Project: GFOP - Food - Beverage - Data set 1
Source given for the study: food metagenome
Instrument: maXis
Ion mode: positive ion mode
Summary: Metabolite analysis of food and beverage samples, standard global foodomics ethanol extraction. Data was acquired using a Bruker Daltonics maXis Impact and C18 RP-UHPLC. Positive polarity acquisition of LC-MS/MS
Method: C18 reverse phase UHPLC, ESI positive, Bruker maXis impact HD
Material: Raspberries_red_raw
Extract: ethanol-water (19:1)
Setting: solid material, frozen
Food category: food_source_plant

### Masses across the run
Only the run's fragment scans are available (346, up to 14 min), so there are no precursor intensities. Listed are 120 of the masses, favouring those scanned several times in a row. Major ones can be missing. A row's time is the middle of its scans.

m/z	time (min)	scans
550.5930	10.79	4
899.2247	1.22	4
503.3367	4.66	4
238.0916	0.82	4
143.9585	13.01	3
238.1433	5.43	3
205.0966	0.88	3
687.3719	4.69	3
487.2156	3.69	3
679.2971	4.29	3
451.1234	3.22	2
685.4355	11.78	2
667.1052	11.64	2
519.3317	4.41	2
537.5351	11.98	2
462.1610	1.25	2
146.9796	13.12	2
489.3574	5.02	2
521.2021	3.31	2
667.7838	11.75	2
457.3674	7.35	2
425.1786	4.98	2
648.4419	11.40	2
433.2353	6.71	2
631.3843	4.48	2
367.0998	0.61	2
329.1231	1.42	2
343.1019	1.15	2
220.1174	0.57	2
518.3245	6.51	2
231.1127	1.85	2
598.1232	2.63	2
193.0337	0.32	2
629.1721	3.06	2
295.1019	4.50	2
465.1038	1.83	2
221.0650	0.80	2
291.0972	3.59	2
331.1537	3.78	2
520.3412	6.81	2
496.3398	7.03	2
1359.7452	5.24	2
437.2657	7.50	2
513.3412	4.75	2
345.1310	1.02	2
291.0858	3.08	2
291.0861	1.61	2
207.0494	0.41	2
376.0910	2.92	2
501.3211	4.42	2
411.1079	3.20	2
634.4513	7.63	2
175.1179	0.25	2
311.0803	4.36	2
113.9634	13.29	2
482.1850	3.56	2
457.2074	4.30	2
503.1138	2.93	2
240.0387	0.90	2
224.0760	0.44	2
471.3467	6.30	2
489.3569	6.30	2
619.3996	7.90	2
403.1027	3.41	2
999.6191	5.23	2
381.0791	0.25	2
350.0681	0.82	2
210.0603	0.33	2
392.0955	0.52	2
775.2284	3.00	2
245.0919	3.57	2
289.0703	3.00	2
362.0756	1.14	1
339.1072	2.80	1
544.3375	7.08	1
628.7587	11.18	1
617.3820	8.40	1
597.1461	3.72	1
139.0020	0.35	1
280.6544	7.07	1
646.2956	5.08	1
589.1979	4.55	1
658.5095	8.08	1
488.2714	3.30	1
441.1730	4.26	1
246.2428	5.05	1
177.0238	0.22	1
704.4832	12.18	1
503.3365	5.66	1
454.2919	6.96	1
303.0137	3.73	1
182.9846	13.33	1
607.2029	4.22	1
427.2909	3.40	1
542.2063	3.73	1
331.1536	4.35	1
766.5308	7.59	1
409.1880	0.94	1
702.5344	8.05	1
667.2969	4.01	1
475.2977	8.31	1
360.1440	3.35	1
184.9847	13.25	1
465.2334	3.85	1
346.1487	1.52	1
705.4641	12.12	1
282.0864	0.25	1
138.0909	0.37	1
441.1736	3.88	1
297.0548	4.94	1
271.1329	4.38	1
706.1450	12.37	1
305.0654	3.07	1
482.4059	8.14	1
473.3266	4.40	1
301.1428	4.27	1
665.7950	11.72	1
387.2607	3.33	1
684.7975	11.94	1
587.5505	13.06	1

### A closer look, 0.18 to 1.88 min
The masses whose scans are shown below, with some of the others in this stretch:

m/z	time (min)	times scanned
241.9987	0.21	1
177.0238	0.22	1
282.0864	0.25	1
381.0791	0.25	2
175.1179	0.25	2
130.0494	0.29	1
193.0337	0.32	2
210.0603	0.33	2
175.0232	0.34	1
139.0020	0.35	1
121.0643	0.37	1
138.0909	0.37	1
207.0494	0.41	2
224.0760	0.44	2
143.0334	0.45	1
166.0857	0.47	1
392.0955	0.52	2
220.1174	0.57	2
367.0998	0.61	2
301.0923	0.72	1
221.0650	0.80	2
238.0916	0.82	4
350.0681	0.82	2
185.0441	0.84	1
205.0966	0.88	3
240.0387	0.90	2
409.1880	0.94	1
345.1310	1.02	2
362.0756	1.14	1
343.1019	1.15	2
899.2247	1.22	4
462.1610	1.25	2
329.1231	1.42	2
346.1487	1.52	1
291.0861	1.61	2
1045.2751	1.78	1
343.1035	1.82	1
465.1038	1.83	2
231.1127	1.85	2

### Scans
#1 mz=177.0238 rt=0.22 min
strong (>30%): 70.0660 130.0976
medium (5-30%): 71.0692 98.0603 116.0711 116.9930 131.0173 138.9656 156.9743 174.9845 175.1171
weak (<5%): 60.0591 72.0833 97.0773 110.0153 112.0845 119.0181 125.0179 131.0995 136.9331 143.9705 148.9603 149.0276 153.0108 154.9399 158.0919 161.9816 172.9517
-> No formula scored well. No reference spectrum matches.

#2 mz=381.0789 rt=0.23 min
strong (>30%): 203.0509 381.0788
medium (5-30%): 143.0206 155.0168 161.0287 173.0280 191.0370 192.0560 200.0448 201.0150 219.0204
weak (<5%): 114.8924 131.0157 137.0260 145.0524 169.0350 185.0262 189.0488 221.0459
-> Tentative composition C15H18NaO10+. This scan alone may not settle the call. (p = 0.84).
Peaks:
- m/z 169.0350 C4H9O7+
- m/z 201.0150 C9H6NaO4+
- m/z 203.0509 C6H12NaO6+
- m/z 221.0459 C11H9O5+
- m/z 381.0788 C15H18NaO10+ (precursor)

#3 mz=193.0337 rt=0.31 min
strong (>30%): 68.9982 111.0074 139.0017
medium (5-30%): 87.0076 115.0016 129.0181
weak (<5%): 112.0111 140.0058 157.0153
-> Citric acid, C6H8O7, [M+H]+, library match (level 2). SMILES C(=O)(O)CC(O)(CC(=O)O)C(=O)O.
Peaks:
- m/z 68.9982 C3HO2+
- m/z 87.0076 C3H3O3+
- m/z 111.0074 C5H3O3+
- m/z 115.0016 C4H3O4+
- m/z 129.0181 C5H5O4+

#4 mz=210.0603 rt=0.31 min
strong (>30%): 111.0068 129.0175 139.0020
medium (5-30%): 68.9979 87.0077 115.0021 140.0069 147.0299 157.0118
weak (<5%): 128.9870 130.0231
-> Appears at about the same time as scan 3, and the two masses fit one molecule, C6H8O7, as [M+H]+ there and [M+NH4]+ here. Likely Citric acid, O=C(O)CC(O)(CC(=O)O)C(=O)O (C6H8O7, [M+NH4]+). (p = 0.79). Class: Carboxylic acids and derivatives.
Peaks:
- m/z 68.9979 C3HO2+
- m/z 87.0077 C3H3O3+
- m/z 111.0068 C5H3O3+
- m/z 115.0021 C4H3O4+
- m/z 129.0175 C5H5O4+
- m/z 157.0118 C6H5O5+
Possible structures for C6H8O7 [M+NH4]+ (probability):
- Citric acid, O=C(O)CC(O)(CC(=O)O)C(=O)O 79%
- none of these 21%

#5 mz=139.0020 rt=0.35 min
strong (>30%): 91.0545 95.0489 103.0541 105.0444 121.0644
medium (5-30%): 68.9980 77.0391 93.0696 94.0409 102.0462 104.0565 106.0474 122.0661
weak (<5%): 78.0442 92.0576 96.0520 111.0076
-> Tentative composition C6H3O4+. Possibly formed in the source. Much of the strong signal is not assigned to this ion.

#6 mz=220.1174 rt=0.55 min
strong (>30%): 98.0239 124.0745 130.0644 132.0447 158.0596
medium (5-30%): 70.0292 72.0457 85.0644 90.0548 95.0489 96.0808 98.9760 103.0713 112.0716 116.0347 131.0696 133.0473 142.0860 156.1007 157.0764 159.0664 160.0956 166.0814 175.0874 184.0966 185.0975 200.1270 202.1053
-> Likely pantothenic acid, CC(C)(CO)C(O)C(=O)NCCC(=O)O (C9H17NO5, [M+H]+). (p = 0.82). Class: Organooxygen compounds.
Peaks:
- m/z 70.0292 C3H4NO+
- m/z 72.0457 C3H6NO+
- m/z 85.0644 C5H9O+
- m/z 90.0548 C3H8NO2+
- m/z 95.0489 C6H7O+
- m/z 96.0808 C6H10N+
- m/z 98.0239 C4H4NO2+
- m/z 116.0347 C4H6NO3+ from *C(=O)NCCC(=O)O
- m/z 124.0745 C7H10NO+
- m/z 130.0644 C9H8N+
- m/z 132.0447 C8H6NO+
- m/z 142.0860 C7H12NO2+
- m/z 156.1007 C8H14NO2+
- m/z 160.0956 C7H14NO3+ from *CNC(=O)C(O)C(C)(C)CO
- m/z 184.0966 C9H14NO3+
- m/z 202.1053 C9H16NO4+
Possible structures for C9H17NO5 [M+H]+ (probability):
- pantothenic acid, CC(C)(CO)C(O)C(=O)NCCC(=O)O 82%
- 3-[(3,5-dihydroxy-3-methylpentanoyl)amino]propanoic acid, CC(O)(CCO)CC(=O)NCCC(=O)O 3%
- none of these 15%

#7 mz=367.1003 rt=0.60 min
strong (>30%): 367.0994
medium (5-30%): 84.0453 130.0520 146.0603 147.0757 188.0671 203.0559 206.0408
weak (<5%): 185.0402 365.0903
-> Low-mass fragments fit 84.0453 C4H6NO+. Commonly read as 84.0453 (glutamate or glutamine fragment), though other structures fit. Tentative formulas, best first: C11H20N4O8P+, score 0.20. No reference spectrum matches.

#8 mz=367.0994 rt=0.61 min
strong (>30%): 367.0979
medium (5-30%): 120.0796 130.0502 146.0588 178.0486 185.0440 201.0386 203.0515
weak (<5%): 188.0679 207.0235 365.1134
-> Tentative formulas, best first: C12H19N2O11+, score 0.10. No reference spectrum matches.

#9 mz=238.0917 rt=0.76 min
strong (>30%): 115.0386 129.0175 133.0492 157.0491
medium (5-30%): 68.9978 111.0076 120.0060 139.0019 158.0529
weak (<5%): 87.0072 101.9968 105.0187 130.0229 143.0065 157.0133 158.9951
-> C8H16NO7+; most likely C8H12O7 as [M+NH4]+. No structure assigned. (p = 0.96).
Peaks:
- m/z 68.9978 C3HO2+
- m/z 105.0187 C3H5O4+
- m/z 111.0076 C5H3O3+
- m/z 115.0386 C5H7O3+
- m/z 129.0175 C5H5O4+
- m/z 133.0492 C5H9O4+
- m/z 157.0133 C6H5O5+
- m/z 157.0491 C7H9O4+
Possible structures for C8H12O7 [M+NH4]+ (probability):
- 2-(2-ethoxy-2-oxoethyl)-2-hydroxybutanedioic acid, CCOC(=O)CC(O)(CC(=O)O)C(=O)O 24%
- 3-ethoxycarbonyl-3-hydroxypentanedioic acid, CCOC(=O)C(O)(CC(=O)O)CC(=O)O 6%
- none of these 70%

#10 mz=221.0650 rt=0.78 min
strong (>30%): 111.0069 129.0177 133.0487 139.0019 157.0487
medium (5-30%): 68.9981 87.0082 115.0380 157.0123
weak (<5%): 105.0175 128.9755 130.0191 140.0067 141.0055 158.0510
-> Elutes with scan 9, and the two masses fit one molecule, C8H12O7, as [M+NH4]+ there and [M+H]+ here. That would make the ion C8H13O7+.
Peaks:
- m/z 68.9981 C3HO2+
- m/z 87.0082 C3H3O3+
- m/z 111.0069 C5H3O3+
- m/z 115.0380 C5H7O3+
- m/z 129.0177 C5H5O4+
- m/z 133.0487 C5H9O4+
- m/z 157.0123 C6H5O5+
- m/z 157.0487 C7H9O4+
Possible structures for C8H12O7 [M+H]+ (probability):
- 2-(2-ethoxy-2-oxoethyl)-2-hydroxybutanedioic acid, CCOC(=O)CC(O)(CC(=O)O)C(=O)O 40%
- Citronensauredimethylester, COC(=O)CC(O)(CC(=O)OC)C(=O)O 4%
- 3-ethoxycarbonyl-3-hydroxypentanedioic acid, CCOC(=O)C(O)(CC(=O)O)CC(=O)O 3%
- none of these 53%

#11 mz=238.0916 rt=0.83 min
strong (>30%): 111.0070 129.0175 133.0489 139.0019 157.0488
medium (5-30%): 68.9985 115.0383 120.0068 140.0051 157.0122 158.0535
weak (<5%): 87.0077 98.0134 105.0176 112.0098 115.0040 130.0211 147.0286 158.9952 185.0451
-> C8H16NO7+; most likely C8H12O7 as [M+NH4]+. No structure assigned. (p = 1.00). Class: Carboxylic acids and derivatives.
Peaks:
- m/z 87.0077 C3H3O3+
- m/z 105.0176 C3H5O4+
- m/z 111.0070 C5H3O3+
- m/z 115.0383 C5H7O3+
- m/z 129.0175 C5H5O4+
- m/z 133.0489 C5H9O4+
- m/z 157.0122 C6H5O5+
- m/z 157.0488 C7H9O4+
Possible structures for C8H12O7 [M+NH4]+ (probability):
- 2-(2-ethoxy-2-oxoethyl)-2-hydroxybutanedioic acid, CCOC(=O)CC(O)(CC(=O)O)C(=O)O 24%
- 3-ethoxycarbonyl-3-hydroxypentanedioic acid, CCOC(=O)C(O)(CC(=O)O)CC(=O)O 6%
- none of these 70%

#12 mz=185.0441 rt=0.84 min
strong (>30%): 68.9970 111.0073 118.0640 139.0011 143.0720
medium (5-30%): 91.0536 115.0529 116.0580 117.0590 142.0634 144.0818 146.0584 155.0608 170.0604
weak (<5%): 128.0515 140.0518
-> Ion formula C8H9O5+; adduct and structure open. This scan alone may not settle the call. Much of the strong signal is not assigned to this ion.

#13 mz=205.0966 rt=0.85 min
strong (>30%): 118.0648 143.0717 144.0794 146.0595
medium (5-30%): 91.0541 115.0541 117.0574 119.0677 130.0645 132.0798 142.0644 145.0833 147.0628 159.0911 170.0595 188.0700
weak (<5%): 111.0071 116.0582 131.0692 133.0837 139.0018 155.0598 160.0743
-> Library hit: Tryptophan; C11H12N2O2; [M+H]+; NC(Cc1c[nH]c2ccccc12)C(=O)O. Compound class: Indoles and derivatives.
Peaks:
- m/z 91.0541 C7H7+
- m/z 115.0541 C9H7+
- m/z 118.0648 C8H8N+ from *c1c[nH]c2ccccc12
- m/z 130.0645 C9H8N+ indolylmethyl (quinolinium)
- m/z 132.0798 C9H10N+ from *Cc1c[nH]c2ccccc12
- m/z 142.0644 C10H8N+
- m/z 144.0794 C10H10N+
- m/z 146.0595 C9H8NO+
- m/z 159.0911 C10H11N2+ tryptophan immonium
- m/z 170.0595 C11H8NO+
- m/z 188.0700 C11H10NO2+

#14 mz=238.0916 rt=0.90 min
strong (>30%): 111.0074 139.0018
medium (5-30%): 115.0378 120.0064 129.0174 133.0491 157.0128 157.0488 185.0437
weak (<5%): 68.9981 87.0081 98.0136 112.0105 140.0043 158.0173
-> C8H16NO7+; most likely C8H12O7 as [M+NH4]+. No structure assigned. (p = 1.00). Class: Carboxylic acids and derivatives.
Peaks:
- m/z 68.9981 C3HO2+
- m/z 111.0074 C5H3O3+
- m/z 115.0378 C5H7O3+
- m/z 129.0174 C5H5O4+
- m/z 133.0491 C5H9O4+
- m/z 157.0128 C6H5O5+
- m/z 157.0488 C7H9O4+
- m/z 185.0437 C8H9O5+
Possible structures for C8H12O7 [M+NH4]+ (probability):
- 2-(2-ethoxy-2-oxoethyl)-2-hydroxybutanedioic acid, CCOC(=O)CC(O)(CC(=O)O)C(=O)O 24%
- 3-ethoxycarbonyl-3-hydroxypentanedioic acid, CCOC(=O)C(O)(CC(=O)O)CC(=O)O 6%
- none of these 70%

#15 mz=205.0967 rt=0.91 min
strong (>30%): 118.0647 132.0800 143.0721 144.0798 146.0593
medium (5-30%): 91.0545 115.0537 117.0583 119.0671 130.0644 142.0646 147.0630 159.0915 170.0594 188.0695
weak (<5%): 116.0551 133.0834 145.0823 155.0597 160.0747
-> Tryptophan, C11H12N2O2, [M+H]+, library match (level 2). SMILES NC(Cc1c[nH]c2ccccc12)C(=O)O.
Peaks:
- m/z 91.0545 C7H7+
- m/z 115.0537 C9H7+
- m/z 118.0647 C8H8N+ from *c1c[nH]c2ccccc12
- m/z 130.0644 C9H8N+ indolylmethyl (quinolinium)
- m/z 132.0800 C9H10N+ from *Cc1c[nH]c2ccccc12
- m/z 142.0646 C10H8N+
- m/z 144.0798 C10H10N+
- m/z 146.0593 C9H8NO+
- m/z 159.0915 C10H11N2+ tryptophan immonium
- m/z 170.0594 C11H8NO+
- m/z 188.0695 C11H10NO2+

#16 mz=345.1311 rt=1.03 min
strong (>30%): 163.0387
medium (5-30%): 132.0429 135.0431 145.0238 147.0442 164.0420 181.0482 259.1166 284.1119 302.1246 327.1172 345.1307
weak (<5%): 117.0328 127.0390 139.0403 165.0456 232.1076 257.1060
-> Tentative formulas, best first: C14H21N2O8+, score 0.11. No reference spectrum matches.

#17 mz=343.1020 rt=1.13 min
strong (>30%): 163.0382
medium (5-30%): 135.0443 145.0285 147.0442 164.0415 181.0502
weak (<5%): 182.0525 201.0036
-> Likely Caffeic acid hexoside, O=C(C=Cc1ccc(O)c(O)c1)OC1OC(CO)C(O)C(O)C1O or a close isomer (C15H18O9, [M+H]+). (p = 0.79). Class: Cinnamic acids and derivatives.
Peaks:
- m/z 135.0443 C8H7O2+
- m/z 145.0285 C9H5O2+
- m/z 147.0442 C9H7O2+
- m/z 163.0382 C9H7O3+
- m/z 181.0502 C9H9O4+
Possible structures for C15H18O9 [M+H]+ (probability):
- Caffeic acid hexoside, O=C(C=Cc1ccc(O)c(O)c1)OC1OC(CO)C(O)C(O)C1O 30%
- Caffeic acid 3-glucoside, O=C(O)C=Cc1ccc(O)c(OC2OC(CO)C(O)C(O)C2O)c1 4%
- none of these 66%

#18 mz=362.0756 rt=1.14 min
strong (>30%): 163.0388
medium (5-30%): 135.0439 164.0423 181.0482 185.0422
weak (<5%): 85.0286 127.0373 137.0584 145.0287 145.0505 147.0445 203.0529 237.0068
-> Tentative formulas, best first: C19H12N3O5+, score 0.17. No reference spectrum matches.

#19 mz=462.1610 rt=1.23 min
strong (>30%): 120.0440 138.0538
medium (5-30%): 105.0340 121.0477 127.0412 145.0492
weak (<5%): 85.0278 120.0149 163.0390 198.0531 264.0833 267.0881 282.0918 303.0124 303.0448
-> C19H28NO12+; most likely C19H27NO12 as [M+H]+. No structure assigned. (p = 0.91).
Peaks:
- m/z 85.0278 C4H5O2+
- m/z 105.0340 C7H5O+
- m/z 120.0440 C7H6NO+
- m/z 138.0538 C7H8NO2+
- m/z 145.0492 C6H9O4+
- m/z 163.0390 C9H7O3+
- m/z 198.0531 C12H8NO2+
Possible structures for C19H27NO12 [M+H]+ (probability):
- Nc1ccc(C(=O)OCC2OC(OC3(CO)OC(CO)C(O)C3O)C(O)C(O)C2O)cc1 41%
- Nc1ccc(C(=O)OCC2(OC3OC(CO)C(O)C(O)C3O)OC(CO)C(O)C2O)cc1 3%
- none of these 56%

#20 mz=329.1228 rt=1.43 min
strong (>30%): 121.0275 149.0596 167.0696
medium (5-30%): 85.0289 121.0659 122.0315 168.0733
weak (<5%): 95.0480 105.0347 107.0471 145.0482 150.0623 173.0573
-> 1-(4-hydroxyphenyl)-3-[(2R,3R,4S,5S,6R)-3,4,5-trihydroxy-6-(hydroxymethyl)oxan-2-yl]oxypropan-1-one, C15H20O8, [M+H]+, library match (level 2). SMILES O=C(CCOC1OC(CO)C(O)C(O)C1O)c1ccc(O)cc1 A positional isomer or stereoisomer could give the same spectrum.
Peaks:
- m/z 85.0289 C4H5O2+
- m/z 121.0275 C7H5O2+
- m/z 121.0659 C8H9O+
- m/z 149.0596 C9H9O2+
- m/z 167.0696 C9H11O3+

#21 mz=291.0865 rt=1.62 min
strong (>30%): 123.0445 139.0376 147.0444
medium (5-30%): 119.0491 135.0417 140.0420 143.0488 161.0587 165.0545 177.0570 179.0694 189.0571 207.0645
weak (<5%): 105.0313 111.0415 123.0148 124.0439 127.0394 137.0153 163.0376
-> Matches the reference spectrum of epicatechin. Formula C15H14O6, ion [M+H]+, structure Oc1cc(O)c2c(c1)OC(c1ccc(O)c(O)c1)C(O)C2. The spectrum does not separate it from 3`,4,4`,5,7-Pentahydroxyflavan (Oc1cc(O)c2c(c1)OC(c1ccc(O)c(O)c1)CC2O).
Peaks:
- m/z 119.0491 C8H7O+
- m/z 123.0445 C7H7O2+
- m/z 127.0394 C6H7O3+
- m/z 139.0376 C7H7O3+
- m/z 143.0488 C10H7O+
- m/z 147.0444 C9H7O2+
- m/z 161.0587 C10H9O2+
- m/z 163.0376 C9H7O3+
- m/z 165.0545 C9H9O3+
- m/z 179.0694 C10H11O3+
- m/z 207.0645 C11H11O4+

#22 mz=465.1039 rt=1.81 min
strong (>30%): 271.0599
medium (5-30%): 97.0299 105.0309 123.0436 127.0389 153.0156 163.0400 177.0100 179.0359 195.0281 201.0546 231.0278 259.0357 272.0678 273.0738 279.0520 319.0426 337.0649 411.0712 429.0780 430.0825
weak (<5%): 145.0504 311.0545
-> Ion formula C21H21O12+; adduct and structure open. (p = 0.99).
Peaks:
- m/z 123.0436 C7H7O2+
- m/z 127.0389 C6H7O3+
- m/z 145.0504 C6H9O4+
- m/z 163.0400 C9H7O3+
- m/z 195.0281 C9H7O5+
- m/z 201.0546 C12H9O3+
- m/z 231.0278 C12H7O5+
- m/z 271.0599 C15H11O5+
- m/z 311.0545 C17H11O6+
- m/z 319.0426 C15H11O8+
- m/z 411.0712 C21H15O9+
- m/z 429.0780 C21H17O10+

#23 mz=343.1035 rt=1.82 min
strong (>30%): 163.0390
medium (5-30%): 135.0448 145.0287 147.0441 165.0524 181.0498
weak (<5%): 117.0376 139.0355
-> Likely Caffeic acid hexoside, O=C(C=Cc1ccc(O)c(O)c1)OC1OC(CO)C(O)C(O)C1O or a close isomer (C15H18O9, [M+H]+). (p = 0.78).
Peaks:
- m/z 135.0448 C8H7O2+
- m/z 145.0287 C9H5O2+
- m/z 147.0441 C9H7O2+
- m/z 163.0390 C9H7O3+
- m/z 181.0498 C9H9O4+
Possible structures for C15H18O9 [M+H]+ (probability):
- Caffeic acid hexoside, O=C(C=Cc1ccc(O)c(O)c1)OC1OC(CO)C(O)C(O)C1O 38%
- Caffeic acid 3-glucoside, O=C(O)C=Cc1ccc(O)c(OC2OC(CO)C(O)C(O)C2O)c1 4%
- none of these 58%

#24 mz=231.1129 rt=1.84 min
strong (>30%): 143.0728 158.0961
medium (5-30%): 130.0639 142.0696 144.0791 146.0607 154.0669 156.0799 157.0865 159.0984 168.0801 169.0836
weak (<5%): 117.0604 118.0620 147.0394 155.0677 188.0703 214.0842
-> [M+H]+, C13H14N2O2, CC1NC(C(=O)O)Cc2c1[nH]c1ccccc21, Tetrahydroharman-3-carboxylic acid [level 2].
Peaks:
- m/z 130.0639 C9H8N+ indolylmethyl (quinolinium)
- m/z 146.0607 C9H8NO+
- m/z 156.0799 C11H10N+
- m/z 158.0961 C11H12N+
- m/z 168.0801 C12H10N+
- m/z 188.0703 C11H10NO2+
- m/z 214.0842 C13H12NO2+

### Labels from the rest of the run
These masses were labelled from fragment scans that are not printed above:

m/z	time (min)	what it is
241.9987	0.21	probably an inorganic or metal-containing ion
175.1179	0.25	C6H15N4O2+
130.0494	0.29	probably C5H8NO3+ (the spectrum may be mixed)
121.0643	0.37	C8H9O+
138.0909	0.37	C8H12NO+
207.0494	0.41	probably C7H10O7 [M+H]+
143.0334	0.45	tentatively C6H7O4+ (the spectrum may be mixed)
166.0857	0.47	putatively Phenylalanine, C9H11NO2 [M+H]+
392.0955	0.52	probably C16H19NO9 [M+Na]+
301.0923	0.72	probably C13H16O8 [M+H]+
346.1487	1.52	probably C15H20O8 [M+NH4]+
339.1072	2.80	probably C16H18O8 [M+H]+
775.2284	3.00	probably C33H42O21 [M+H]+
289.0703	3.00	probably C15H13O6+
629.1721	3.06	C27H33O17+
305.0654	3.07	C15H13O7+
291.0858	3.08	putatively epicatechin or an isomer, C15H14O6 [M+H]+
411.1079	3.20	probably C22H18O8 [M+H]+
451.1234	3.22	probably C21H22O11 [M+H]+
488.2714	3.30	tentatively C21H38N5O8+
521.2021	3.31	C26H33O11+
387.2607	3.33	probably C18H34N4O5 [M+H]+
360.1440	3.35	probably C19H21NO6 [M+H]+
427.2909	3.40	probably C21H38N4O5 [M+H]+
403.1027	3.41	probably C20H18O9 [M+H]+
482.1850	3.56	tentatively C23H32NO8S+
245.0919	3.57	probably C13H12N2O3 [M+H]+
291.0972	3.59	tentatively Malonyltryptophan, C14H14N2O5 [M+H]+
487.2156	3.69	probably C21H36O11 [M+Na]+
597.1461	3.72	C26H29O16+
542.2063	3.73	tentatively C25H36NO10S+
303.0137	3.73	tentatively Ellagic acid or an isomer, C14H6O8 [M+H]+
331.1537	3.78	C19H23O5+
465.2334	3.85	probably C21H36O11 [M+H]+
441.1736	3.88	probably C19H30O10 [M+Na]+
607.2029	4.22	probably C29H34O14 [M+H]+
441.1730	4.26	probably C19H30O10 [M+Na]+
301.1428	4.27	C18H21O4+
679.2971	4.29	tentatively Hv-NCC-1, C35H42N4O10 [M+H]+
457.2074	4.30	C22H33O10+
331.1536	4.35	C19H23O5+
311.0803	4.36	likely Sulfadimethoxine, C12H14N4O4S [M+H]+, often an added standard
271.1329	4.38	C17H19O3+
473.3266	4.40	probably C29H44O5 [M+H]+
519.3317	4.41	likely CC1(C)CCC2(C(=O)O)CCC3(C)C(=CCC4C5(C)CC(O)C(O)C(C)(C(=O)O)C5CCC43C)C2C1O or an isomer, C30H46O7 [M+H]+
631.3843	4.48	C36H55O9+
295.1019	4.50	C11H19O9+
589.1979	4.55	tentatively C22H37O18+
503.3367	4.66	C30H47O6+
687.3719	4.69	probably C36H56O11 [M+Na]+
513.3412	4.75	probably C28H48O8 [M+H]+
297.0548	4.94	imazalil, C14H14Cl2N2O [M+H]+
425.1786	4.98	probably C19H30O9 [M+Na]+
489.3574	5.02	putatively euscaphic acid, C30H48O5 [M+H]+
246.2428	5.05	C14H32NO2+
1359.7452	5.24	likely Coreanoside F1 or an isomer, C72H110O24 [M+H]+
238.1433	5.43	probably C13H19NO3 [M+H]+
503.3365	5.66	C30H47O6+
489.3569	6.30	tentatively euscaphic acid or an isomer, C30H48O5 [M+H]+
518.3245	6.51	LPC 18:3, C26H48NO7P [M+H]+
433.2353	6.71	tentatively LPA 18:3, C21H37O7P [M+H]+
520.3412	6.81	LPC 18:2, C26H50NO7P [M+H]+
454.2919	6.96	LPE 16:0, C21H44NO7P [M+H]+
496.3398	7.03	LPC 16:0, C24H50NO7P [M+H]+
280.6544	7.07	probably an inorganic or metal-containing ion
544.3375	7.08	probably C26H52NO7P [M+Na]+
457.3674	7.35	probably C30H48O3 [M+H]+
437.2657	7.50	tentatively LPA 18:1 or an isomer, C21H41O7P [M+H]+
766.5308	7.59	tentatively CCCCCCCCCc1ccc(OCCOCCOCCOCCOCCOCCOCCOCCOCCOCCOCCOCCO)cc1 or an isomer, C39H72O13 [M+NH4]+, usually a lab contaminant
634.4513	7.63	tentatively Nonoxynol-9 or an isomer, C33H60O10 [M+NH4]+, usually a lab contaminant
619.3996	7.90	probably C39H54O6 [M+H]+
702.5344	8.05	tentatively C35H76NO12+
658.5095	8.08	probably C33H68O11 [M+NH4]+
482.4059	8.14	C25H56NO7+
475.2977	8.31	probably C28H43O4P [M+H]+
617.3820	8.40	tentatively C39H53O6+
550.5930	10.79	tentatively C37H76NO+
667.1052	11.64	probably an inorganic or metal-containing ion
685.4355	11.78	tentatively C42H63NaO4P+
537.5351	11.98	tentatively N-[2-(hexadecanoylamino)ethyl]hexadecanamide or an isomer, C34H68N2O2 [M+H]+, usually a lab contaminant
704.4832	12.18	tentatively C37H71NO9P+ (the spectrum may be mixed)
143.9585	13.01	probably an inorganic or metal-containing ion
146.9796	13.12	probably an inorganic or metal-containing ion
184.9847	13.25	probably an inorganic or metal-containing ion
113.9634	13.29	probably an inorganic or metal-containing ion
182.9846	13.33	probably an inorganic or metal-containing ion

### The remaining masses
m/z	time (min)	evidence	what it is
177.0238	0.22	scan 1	unassigned
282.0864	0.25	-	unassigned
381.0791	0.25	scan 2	tentatively C15H18NaO10+
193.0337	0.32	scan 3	putatively Citric acid, C6H8O7 [M+H]+
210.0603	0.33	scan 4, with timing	probably [M+NH4]+ of the molecule that gives 193.0337 (putatively Citric acid)
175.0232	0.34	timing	probably [M+H-H2O]+ of the molecule that gives 193.0337 (putatively Citric acid)
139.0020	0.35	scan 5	tentatively C6H3O4+ (the spectrum may be mixed)
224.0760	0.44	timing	probably [M+NH4]+ of the molecule that gives 207.0494 (C7H10O7)
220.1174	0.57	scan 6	likely pantothenic acid, C9H17NO5 [M+H]+
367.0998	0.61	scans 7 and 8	unassigned
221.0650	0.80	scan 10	probably C8H12O7 [M+H]+
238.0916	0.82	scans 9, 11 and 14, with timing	probably [M+NH4]+ of the molecule that gives 221.0650 (C8H12O7)
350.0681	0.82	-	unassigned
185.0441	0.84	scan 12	probably C8H9O5+ (the spectrum may be mixed)
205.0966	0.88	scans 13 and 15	putatively Tryptophan, C11H12N2O2 [M+H]+
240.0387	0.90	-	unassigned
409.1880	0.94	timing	probably [2M+H]+ of the molecule that gives 205.0966 (putatively Tryptophan)
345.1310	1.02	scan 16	unassigned
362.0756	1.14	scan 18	unassigned
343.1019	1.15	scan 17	likely Caffeic acid hexoside or an isomer, C15H18O9 [M+H]+
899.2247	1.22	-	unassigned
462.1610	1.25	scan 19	probably C19H27NO12 [M+H]+
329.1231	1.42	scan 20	putatively 1-(4-hydroxyphenyl)-3-[(2R,3R,4S,5S,6R)-3,4,5-trihydroxy-6-(hydroxymethyl)oxan-2-yl]oxypropan-1-one or an isomer, C15H20O8 [M+H]+
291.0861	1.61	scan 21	putatively epicatechin or an isomer, C15H14O6 [M+H]+
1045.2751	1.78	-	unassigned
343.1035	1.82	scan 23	likely Caffeic acid hexoside or an isomer, C15H18O9 [M+H]+
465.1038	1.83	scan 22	C21H21O12+
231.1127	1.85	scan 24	putatively Tetrahydroharman-3-carboxylic acid, C13H14N2O2 [M+H]+
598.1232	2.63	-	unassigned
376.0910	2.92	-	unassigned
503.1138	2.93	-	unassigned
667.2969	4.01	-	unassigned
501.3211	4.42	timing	probably [M+H-H2O]+ of the molecule that gives 519.3317 (C30H46O7)
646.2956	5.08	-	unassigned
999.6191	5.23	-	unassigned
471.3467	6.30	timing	probably [M+H-H2O]+ of the molecule that gives 489.3569 (tentatively euscaphic acid or an isomer)
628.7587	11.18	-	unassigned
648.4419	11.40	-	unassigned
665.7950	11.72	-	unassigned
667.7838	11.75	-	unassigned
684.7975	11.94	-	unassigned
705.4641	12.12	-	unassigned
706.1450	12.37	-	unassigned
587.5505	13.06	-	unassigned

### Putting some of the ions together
- At 0.32 min, 3 masses probably come from one molecule, putatively Citric acid (C6H8O7): 193.0337 [M+H]+, 210.0603 [M+NH4]+ and 175.0232 [M+H-H2O]+.
- At 0.41 min, 2 masses probably come from one molecule, C7H10O7: 207.0494 [M+H]+ and 224.0760 [M+NH4]+.
- At 0.80 min, 2 masses probably come from one molecule, C8H12O7: 221.0650 [M+H]+ and 238.0916 [M+NH4]+.
- At 0.88 min, 2 masses probably come from one molecule, putatively Tryptophan (C11H12N2O2): 205.0966 [M+H]+ and 409.1880 [2M+H]+.
- At 4.41 min, 2 masses probably come from one molecule, likely CC1(C)CCC2(C(=O)O)CCC3(C)C(=CCC4C5(C)CC(O)C(O)C(C)(C(=O)O)C5CCC43C)C2C1O or an isomer (C30H46O7): 519.3317 [M+H]+ and 501.3211 [M+H-H2O]+.
- At 6.30 min, 2 masses probably come from one molecule, tentatively euscaphic acid or an isomer (C30H48O5): 489.3569 [M+H]+ and 471.3467 [M+H-H2O]+.